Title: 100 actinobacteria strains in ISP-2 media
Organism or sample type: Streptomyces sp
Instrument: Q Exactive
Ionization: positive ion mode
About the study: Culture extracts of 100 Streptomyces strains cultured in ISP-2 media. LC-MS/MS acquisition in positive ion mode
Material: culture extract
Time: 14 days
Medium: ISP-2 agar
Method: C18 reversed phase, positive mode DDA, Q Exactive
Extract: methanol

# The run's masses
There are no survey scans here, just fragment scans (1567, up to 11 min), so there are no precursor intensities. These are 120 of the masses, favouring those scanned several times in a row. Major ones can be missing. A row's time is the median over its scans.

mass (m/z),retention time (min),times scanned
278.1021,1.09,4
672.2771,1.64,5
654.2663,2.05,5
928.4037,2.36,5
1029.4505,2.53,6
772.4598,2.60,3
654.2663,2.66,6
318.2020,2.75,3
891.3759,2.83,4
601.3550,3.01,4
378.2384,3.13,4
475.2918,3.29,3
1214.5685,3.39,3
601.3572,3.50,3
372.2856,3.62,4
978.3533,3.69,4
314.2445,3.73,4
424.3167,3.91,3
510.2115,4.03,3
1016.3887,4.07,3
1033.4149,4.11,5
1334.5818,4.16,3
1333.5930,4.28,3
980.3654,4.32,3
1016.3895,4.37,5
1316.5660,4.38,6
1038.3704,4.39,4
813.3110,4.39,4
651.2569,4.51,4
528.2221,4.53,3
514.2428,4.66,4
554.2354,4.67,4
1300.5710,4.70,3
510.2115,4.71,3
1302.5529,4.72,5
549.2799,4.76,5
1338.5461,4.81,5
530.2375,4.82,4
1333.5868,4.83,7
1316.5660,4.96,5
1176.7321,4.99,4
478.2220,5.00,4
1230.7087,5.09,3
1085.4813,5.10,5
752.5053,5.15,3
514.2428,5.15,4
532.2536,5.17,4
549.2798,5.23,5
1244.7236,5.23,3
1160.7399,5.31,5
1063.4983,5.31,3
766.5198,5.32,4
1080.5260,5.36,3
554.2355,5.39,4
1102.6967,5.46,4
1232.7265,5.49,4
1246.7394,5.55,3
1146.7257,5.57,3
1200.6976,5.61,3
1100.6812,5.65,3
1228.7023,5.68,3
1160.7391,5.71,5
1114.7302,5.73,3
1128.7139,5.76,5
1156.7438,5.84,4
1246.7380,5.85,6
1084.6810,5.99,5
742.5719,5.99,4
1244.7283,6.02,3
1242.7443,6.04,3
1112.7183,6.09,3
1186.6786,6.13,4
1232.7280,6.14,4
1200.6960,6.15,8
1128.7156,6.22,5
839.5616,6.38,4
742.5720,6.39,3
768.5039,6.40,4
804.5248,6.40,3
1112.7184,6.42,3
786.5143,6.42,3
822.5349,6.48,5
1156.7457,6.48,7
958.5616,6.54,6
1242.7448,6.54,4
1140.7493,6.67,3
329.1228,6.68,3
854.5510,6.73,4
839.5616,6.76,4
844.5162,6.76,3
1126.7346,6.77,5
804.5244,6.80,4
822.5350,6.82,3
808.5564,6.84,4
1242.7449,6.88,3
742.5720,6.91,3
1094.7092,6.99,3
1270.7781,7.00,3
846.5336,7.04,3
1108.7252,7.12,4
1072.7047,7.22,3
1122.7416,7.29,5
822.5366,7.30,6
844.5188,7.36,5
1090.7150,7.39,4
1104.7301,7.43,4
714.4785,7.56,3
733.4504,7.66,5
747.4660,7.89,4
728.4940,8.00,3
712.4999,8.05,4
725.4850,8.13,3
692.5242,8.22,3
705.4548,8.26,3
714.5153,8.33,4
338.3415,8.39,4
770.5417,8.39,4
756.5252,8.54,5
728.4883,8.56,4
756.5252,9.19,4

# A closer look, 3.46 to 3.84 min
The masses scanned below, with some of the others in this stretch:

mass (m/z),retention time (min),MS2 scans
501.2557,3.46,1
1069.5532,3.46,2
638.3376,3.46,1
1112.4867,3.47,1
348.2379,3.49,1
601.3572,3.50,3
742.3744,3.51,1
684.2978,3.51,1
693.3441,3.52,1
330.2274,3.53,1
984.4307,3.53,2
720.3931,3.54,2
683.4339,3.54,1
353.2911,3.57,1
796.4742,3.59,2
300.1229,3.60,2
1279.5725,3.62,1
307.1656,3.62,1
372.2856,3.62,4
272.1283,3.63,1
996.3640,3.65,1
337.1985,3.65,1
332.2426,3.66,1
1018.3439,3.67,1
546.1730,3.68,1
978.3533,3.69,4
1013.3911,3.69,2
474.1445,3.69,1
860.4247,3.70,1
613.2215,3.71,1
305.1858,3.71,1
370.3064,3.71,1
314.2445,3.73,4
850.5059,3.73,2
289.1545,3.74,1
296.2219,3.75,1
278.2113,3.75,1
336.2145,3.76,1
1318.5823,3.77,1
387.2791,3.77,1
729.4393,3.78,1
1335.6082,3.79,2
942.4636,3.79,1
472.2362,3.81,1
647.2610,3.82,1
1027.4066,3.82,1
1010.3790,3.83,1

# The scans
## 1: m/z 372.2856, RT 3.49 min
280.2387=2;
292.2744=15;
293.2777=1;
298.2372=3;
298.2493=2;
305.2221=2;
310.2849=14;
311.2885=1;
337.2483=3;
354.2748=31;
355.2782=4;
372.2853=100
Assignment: Ion C19H38N3O4+, likely [M+H]+ of C19H37N3O4; structure open.
Peak formulas, by exact mass:
280.2387: C16H30N3O+
292.2744: C18H34N3+
298.2372: C17H32NO3+
298.2493: C16H32N3O2+
305.2221: C18H29N2O2+
310.2849: C18H36N3O+
337.2483: C19H33N2O3+
354.2748: C19H36N3O3+
372.2853: C19H38N3O4+ (precursor)

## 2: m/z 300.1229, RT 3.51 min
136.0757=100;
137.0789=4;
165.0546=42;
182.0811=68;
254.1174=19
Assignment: Ion C17H18NO4+, likely [M+H]+ of C17H17NO4; structure open. Likely class: Carboxylic acids and derivatives.
Peak formulas, by exact mass:
136.0757: C8H10NO+
165.0546: C9H9O3+
182.0811: C9H12NO3+
254.1174: C16H16NO2+

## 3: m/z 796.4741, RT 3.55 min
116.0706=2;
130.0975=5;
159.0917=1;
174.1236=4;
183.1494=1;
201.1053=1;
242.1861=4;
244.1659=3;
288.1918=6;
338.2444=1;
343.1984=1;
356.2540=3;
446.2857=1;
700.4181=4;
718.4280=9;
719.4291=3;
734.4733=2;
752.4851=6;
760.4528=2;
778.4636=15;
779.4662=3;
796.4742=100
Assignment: Mass differences fit H2O to 778.4636, 2 H2O to 760.4528, CO2 to 752.4851, C6H6 to 718.4280. By mass alone: 174.1236 C7H16N3O2+, 159.0917 C10H11N2+, 130.0975 C5H12N3O+, 116.0706 C5H10NO2+.

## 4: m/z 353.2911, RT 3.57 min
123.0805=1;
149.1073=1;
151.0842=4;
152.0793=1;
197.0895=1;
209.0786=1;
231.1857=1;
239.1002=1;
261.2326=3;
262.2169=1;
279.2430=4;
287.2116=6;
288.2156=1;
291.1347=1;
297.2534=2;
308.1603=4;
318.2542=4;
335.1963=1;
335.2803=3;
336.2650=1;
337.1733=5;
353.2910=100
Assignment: Mass differences fit NH3 to 336.2650, H2O to 335.2803, H2O + NH3 to 318.2542. By mass alone: 149.1073 C9H13N2+, 123.0805 C8H11O+.

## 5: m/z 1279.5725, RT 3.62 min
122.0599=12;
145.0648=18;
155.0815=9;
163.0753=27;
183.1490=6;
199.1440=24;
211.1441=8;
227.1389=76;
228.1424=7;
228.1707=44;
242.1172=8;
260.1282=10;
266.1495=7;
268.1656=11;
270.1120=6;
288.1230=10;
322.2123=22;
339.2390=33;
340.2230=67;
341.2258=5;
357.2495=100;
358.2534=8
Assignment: By mass alone: 155.0815 C7H11N2O2+, 122.0599 C7H8NO+.

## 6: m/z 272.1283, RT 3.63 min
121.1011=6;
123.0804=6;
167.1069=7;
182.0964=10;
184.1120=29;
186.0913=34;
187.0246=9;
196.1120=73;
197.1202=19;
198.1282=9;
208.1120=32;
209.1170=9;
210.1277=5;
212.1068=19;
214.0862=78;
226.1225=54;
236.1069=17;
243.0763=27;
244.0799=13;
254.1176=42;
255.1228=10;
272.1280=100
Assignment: Composition C16H18NO3+; not identified further.
Peak formulas, by exact mass:
121.1011: C9H13+
123.0804: C8H11O+
167.1069: C10H15O2+
182.0964: C13H12N+
184.1120: C13H14N+
186.0913: C12H12NO+
196.1120: C14H14N+
197.1202: C14H15N+•
198.1282: C14H16N+
208.1120: C15H14N+
210.1277: C15H16N+
212.1068: C14H14NO+
214.0862: C13H12NO2+
226.1225: C15H16NO+
236.1069: C16H14NO+
254.1176: C16H16NO2+
272.1280: C16H18NO3+ (precursor)

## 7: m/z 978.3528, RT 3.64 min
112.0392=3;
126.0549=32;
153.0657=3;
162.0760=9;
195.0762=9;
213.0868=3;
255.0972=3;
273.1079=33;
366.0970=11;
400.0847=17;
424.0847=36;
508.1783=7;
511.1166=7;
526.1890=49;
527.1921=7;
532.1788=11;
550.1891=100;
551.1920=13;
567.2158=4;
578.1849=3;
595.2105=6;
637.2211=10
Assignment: By mass alone: 162.0760 C6H12NO4+, 126.0549 C6H8NO2+.

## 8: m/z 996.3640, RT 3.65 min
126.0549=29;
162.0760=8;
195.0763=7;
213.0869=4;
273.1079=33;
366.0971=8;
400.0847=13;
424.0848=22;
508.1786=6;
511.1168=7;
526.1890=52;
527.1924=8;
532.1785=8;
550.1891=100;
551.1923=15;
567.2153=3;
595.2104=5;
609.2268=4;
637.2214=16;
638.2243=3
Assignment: By mass alone: 162.0760 C6H12NO4+, 126.0549 C6H8NO2+.

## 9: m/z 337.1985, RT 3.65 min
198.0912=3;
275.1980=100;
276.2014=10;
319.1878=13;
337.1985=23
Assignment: Mass differences fit H2O to 319.1878. Ranked ion formulas (unconfirmed): C17H30NaO5+ 0.19.

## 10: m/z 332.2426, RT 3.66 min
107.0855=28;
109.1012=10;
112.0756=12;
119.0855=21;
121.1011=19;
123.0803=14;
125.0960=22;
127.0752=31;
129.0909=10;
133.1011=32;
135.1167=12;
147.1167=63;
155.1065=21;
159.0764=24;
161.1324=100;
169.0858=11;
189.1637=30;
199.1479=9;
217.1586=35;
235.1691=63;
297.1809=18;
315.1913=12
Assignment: Tentative composition C17H34NO5+. This ion alone may not settle the call.
Peak formulas, by exact mass:
107.0855: C8H11+
109.1012: C8H13+
112.0756: C6H10NO+
119.0855: C9H11+
121.1011: C9H13+
123.0803: C8H11O+
125.0960: C8H13O+
127.0752: C7H11O2+
129.0909: C7H13O2+
133.1011: C10H13+
135.1167: C10H15+
147.1167: C11H15+
155.1065: C9H15O2+
161.1324: C12H17+
169.0858: C9H13O3+
189.1637: C14H21+
199.1479: C15H19+
217.1586: C15H21O+
235.1691: C15H23O2+

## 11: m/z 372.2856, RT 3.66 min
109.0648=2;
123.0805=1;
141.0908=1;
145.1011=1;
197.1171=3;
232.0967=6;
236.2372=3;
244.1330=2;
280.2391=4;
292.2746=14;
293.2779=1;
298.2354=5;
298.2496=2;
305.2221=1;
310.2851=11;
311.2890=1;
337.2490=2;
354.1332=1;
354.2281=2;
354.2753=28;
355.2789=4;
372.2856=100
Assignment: Ion C19H38N3O4+, likely [M+H]+ of C19H37N3O4; structure open.
Peak formulas, by exact mass:
109.0648: C7H9O+
123.0805: C8H11O+
141.0908: C8H13O2+
197.1171: C11H17O3+
236.2372: C16H30N+
292.2746: C18H34N3+
298.2496: C16H32N3O2+
310.2851: C18H36N3O+
337.2490: C19H33N2O3+
354.2753: C19H36N3O3+
372.2856: C19H38N3O4+ (precursor)

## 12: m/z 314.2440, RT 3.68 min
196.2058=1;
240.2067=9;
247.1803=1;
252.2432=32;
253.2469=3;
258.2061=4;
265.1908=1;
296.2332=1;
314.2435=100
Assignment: Ion C16H32N3O3+, likely [M+H]+ of C16H31N3O3; structure open.
Peak formulas, by exact mass:
196.2058: C13H26N+
240.2067: C13H26N3O+
252.2432: C15H30N3+
258.2061: C14H28NO3+
296.2332: C16H30N3O2+
314.2435: C16H32N3O3+ (precursor)

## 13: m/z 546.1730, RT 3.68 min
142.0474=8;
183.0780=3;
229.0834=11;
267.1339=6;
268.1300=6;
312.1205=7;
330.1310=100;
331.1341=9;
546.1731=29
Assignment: Tentative composition C28H29NNaO9+.
Peak formulas, by exact mass:
142.0474: C4H9NNaO3+
229.0834: C12H14NaO3+
268.1300: C15H19NNaO2+
312.1205: C16H19NNaO4+
330.1310: C16H21NNaO5+
546.1731: C28H29NNaO9+ (precursor)

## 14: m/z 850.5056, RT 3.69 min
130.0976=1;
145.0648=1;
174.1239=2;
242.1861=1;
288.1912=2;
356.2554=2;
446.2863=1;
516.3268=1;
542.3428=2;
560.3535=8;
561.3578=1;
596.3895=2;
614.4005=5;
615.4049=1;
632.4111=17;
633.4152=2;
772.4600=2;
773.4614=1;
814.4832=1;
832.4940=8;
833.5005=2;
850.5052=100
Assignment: Mass differences fit H2O to 832.4940, C6H6 to 772.4600. By mass alone: 174.1239 C7H16N3O2+, 130.0976 C5H12N3O+.

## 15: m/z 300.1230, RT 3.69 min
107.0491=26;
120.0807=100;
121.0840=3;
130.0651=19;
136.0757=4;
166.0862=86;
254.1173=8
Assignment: Ion C17H18NO4+, likely [M+H]+ of C17H17NO4; structure open. Likely class: Carboxylic acids and derivatives.
Chance of each structure for C17H17NO4 [M+H]+:
0.10 2-[[2-(4-hydroxyphenyl)acetyl]amino]-3-phenylpropanoic acid, O=C(Cc1ccc(O)cc1)NC(Cc1ccccc1)C(=O)O (in silico)
0.90 something else
Peak formulas, by exact mass:
107.0491: C7H7O+
120.0807: C8H10N+
130.0651: C9H8N+
166.0862: C9H12NO2+
254.1173: C16H16NO2+

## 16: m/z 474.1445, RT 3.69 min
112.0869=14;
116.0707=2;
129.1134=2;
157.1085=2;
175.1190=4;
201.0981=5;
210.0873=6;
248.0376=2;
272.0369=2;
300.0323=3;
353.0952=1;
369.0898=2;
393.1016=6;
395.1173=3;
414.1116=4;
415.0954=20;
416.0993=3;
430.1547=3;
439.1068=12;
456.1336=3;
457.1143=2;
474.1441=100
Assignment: Mass differences fit H2O to 456.1336, H2O + NH3 to 439.1068, CO2 to 430.1547. Ranked ion formulas (unconfirmed): C19H18F2N9O4+ 0.76; C21H24N5O6S+ 0.23. Top candidate: [M+H]+ of C19H17F2N9O4. Assuming C19H18F2N9O4+: assigned product ions: 456.1336 C19H16F2N9O3+, 439.1068 C19H13F2N8O3+, 430.1547 C18H18F2N9O2+, 415.0954 C18H13F2N6O4+, 414.1116 C18H14F2N7O3+, 395.1173 C18H13F2N8O+, 393.1016 C18H11F2N8O+, 369.0898 C17H11F2N6O2+, 353.0952 C17H11F2N6O+, 248.0376 C10H4F2N5O+, 210.0873 C9H12N3O3+, 201.0981 C7H13N4O3+, 157.1085 C6H13N4O+, 129.1134 C5H13N4+, 116.0707 C5H10NO2+, 112.0869 C5H10N3+.

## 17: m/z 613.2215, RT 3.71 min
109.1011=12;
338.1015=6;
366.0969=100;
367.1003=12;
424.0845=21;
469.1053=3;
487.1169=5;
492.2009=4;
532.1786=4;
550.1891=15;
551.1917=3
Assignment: By mass alone: 109.1011 C8H13+. Ranked ion formulas (unconfirmed): C31H37N2O9S+ 0.27.

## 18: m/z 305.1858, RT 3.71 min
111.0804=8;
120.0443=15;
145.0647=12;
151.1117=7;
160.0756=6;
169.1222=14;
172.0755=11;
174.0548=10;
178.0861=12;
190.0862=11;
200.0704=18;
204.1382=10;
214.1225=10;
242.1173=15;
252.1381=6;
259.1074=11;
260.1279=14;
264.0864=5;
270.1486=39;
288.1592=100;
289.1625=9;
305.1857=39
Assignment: Tentative composition C17H25N2O3+.
Peak formulas, by exact mass:
111.0804: C7H11O+
120.0443: C7H6NO+
145.0647: C10H9O+
151.1117: C10H15O+
160.0756: C10H10NO+
169.1222: C10H17O2+
172.0755: C11H10NO+
174.0548: C10H8NO2+
178.0861: C10H12NO2+
190.0862: C11H12NO2+
204.1382: C13H18NO+
214.1225: C14H16NO+
242.1173: C15H16NO2+
252.1381: C17H18NO+
260.1279: C15H18NO3+
270.1486: C17H20NO2+
288.1592: C17H22NO3+
305.1857: C17H25N2O3+ (precursor)

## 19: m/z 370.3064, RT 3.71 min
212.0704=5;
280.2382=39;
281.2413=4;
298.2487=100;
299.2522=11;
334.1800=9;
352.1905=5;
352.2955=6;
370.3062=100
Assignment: Ranked ion formulas (unconfirmed): C20H40N3O3+ 0.85. Top candidate: [M+H]+ of C20H39N3O3. Assuming C20H40N3O3+: assigned ions: 352.2955 C20H38N3O2+, 298.2487 C16H32N3O2+, 280.2382 C16H30N3O+.

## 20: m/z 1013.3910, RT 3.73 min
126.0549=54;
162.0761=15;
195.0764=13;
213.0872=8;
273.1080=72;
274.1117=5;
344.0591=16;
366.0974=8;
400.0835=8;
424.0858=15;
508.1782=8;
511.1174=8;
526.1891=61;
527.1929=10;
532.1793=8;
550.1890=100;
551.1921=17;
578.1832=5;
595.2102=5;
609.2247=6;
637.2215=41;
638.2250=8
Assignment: By mass alone: 162.0761 C6H12NO4+, 126.0549 C6H8NO2+.

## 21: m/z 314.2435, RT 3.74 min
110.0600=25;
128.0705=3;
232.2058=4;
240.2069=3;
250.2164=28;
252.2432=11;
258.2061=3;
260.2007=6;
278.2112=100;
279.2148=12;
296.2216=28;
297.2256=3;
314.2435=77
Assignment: Composition C16H32N3O3+; not identified further. This scan alone may not settle the call.

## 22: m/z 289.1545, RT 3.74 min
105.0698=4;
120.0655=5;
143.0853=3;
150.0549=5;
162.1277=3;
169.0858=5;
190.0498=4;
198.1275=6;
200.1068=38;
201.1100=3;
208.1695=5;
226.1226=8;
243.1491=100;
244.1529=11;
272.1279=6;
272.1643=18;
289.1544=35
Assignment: Ion C16H21N2O3+, likely [M+H]+ of C16H20N2O3; structure open.
Chance of each structure for C16H20N2O3 [M+H]+:
0.06 CC(C)=CCc1cc(O)c2c(CC(N)C(=O)O)c[nH]c2c1
0.05 C=CC(C)(C)C1(CC(N)C(=O)O)C(=O)Nc2ccccc21 (in silico)
0.89 something else
Peak formulas, by exact mass:
120.0655: C4H10NO3+
150.0549: C8H8NO2+
169.0858: C9H13O3+
190.0498: C10H8NO3+
198.1275: C14H16N+
200.1068: C13H14NO+
226.1226: C15H16NO+
243.1491: C15H19N2O+
272.1279: C16H18NO3+
289.1544: C16H21N2O3+ (precursor)

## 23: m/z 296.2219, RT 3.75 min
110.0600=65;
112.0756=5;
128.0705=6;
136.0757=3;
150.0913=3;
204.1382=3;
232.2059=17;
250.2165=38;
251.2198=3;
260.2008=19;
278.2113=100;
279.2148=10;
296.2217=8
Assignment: Composition C17H30NO3+; not identified further.
Peak formulas, by exact mass:
110.0600: C6H8NO+
112.0756: C6H10NO+
128.0705: C6H10NO2+
232.2059: C16H26N+
250.2165: C16H28NO+
260.2008: C17H26NO+
278.2113: C17H28NO2+
296.2217: C17H30NO3+ (precursor)

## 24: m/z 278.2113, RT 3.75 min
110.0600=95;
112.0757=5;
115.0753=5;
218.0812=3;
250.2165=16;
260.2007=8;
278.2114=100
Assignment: Composition C17H28NO2+; not identified further.
Peak formulas, by exact mass:
110.0600: C6H8NO+
112.0757: C6H10NO+
115.0753: C6H11O2+
250.2165: C16H28NO+
260.2007: C17H26NO+
278.2114: C17H28NO2+ (precursor)

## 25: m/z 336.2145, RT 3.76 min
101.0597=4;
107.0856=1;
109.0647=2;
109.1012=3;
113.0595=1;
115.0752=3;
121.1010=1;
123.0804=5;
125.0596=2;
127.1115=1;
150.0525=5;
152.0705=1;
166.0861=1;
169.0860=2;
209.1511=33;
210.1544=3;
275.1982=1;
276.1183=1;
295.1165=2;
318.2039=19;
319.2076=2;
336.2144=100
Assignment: Tentative composition C17H31NNaO4+.
Peak formulas, by exact mass:
101.0597: C5H9O2+
107.0856: C8H11+
109.0647: C7H9O+
109.1012: C8H13+
113.0595: C6H9O2+
115.0752: C6H11O2+
121.1010: C9H13+
123.0804: C8H11O+
125.0596: C7H9O2+
150.0525: C6H9NNaO2+
166.0861: C9H12NO2+
169.0860: C9H13O3+
209.1511: C11H22NaO2+
275.1982: C16H28NaO2+
318.2039: C17H29NNaO3+
336.2144: C17H31NNaO4+ (precursor)

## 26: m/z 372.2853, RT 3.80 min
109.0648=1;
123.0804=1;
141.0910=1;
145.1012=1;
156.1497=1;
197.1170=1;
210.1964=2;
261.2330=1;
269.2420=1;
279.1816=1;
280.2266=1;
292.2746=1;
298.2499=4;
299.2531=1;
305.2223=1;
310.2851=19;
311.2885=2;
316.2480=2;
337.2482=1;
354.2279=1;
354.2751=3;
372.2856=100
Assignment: Ion C19H38N3O4+, likely [M+H]+ of C19H37N3O4; structure open.
Peak formulas, by exact mass:
109.0648: C7H9O+
141.0910: C8H13O2+
156.1497: C8H18N3+
197.1170: C11H17O3+
210.1964: C12H24N3+
280.2266: C17H30NO2+
305.2223: C18H29N2O2+
310.2851: C18H36N3O+
316.2480: C17H34NO4+
354.2751: C19H36N3O3+
372.2856: C19H38N3O4+ (precursor)

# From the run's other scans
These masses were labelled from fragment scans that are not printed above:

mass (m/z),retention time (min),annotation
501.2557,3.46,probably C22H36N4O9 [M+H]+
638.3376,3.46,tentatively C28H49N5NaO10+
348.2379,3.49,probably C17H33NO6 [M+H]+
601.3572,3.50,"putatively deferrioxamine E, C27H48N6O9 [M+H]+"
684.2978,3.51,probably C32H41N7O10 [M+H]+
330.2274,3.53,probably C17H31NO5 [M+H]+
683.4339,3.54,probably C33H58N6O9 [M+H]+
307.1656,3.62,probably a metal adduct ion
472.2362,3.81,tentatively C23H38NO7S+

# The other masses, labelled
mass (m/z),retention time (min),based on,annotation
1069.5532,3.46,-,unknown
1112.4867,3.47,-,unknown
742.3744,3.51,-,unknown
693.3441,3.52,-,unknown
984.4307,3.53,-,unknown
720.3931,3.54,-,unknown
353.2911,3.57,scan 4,unknown
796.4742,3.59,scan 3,unknown
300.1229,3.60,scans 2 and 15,probably C17H17NO4 [M+H]+
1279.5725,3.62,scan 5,unknown
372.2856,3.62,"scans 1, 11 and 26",probably C19H37N3O4 [M+H]+
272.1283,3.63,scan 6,C16H18NO3+
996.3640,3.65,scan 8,unknown
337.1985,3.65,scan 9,unknown
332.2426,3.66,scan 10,tentatively C17H34NO5+
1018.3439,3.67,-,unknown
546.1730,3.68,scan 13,tentatively C28H29NNaO9+
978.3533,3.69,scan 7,unknown
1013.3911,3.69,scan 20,unknown
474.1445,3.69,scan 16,unknown
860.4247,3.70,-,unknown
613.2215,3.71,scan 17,unknown
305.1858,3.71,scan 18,tentatively C17H25N2O3+
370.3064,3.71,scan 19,unknown
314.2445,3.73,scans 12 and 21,probably C16H31N3O3 [M+H]+
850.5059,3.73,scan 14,unknown
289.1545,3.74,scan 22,probably C16H20N2O3 [M+H]+
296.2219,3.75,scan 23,C17H30NO3+
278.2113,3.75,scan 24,C17H28NO2+
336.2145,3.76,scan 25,tentatively C17H31NNaO4+
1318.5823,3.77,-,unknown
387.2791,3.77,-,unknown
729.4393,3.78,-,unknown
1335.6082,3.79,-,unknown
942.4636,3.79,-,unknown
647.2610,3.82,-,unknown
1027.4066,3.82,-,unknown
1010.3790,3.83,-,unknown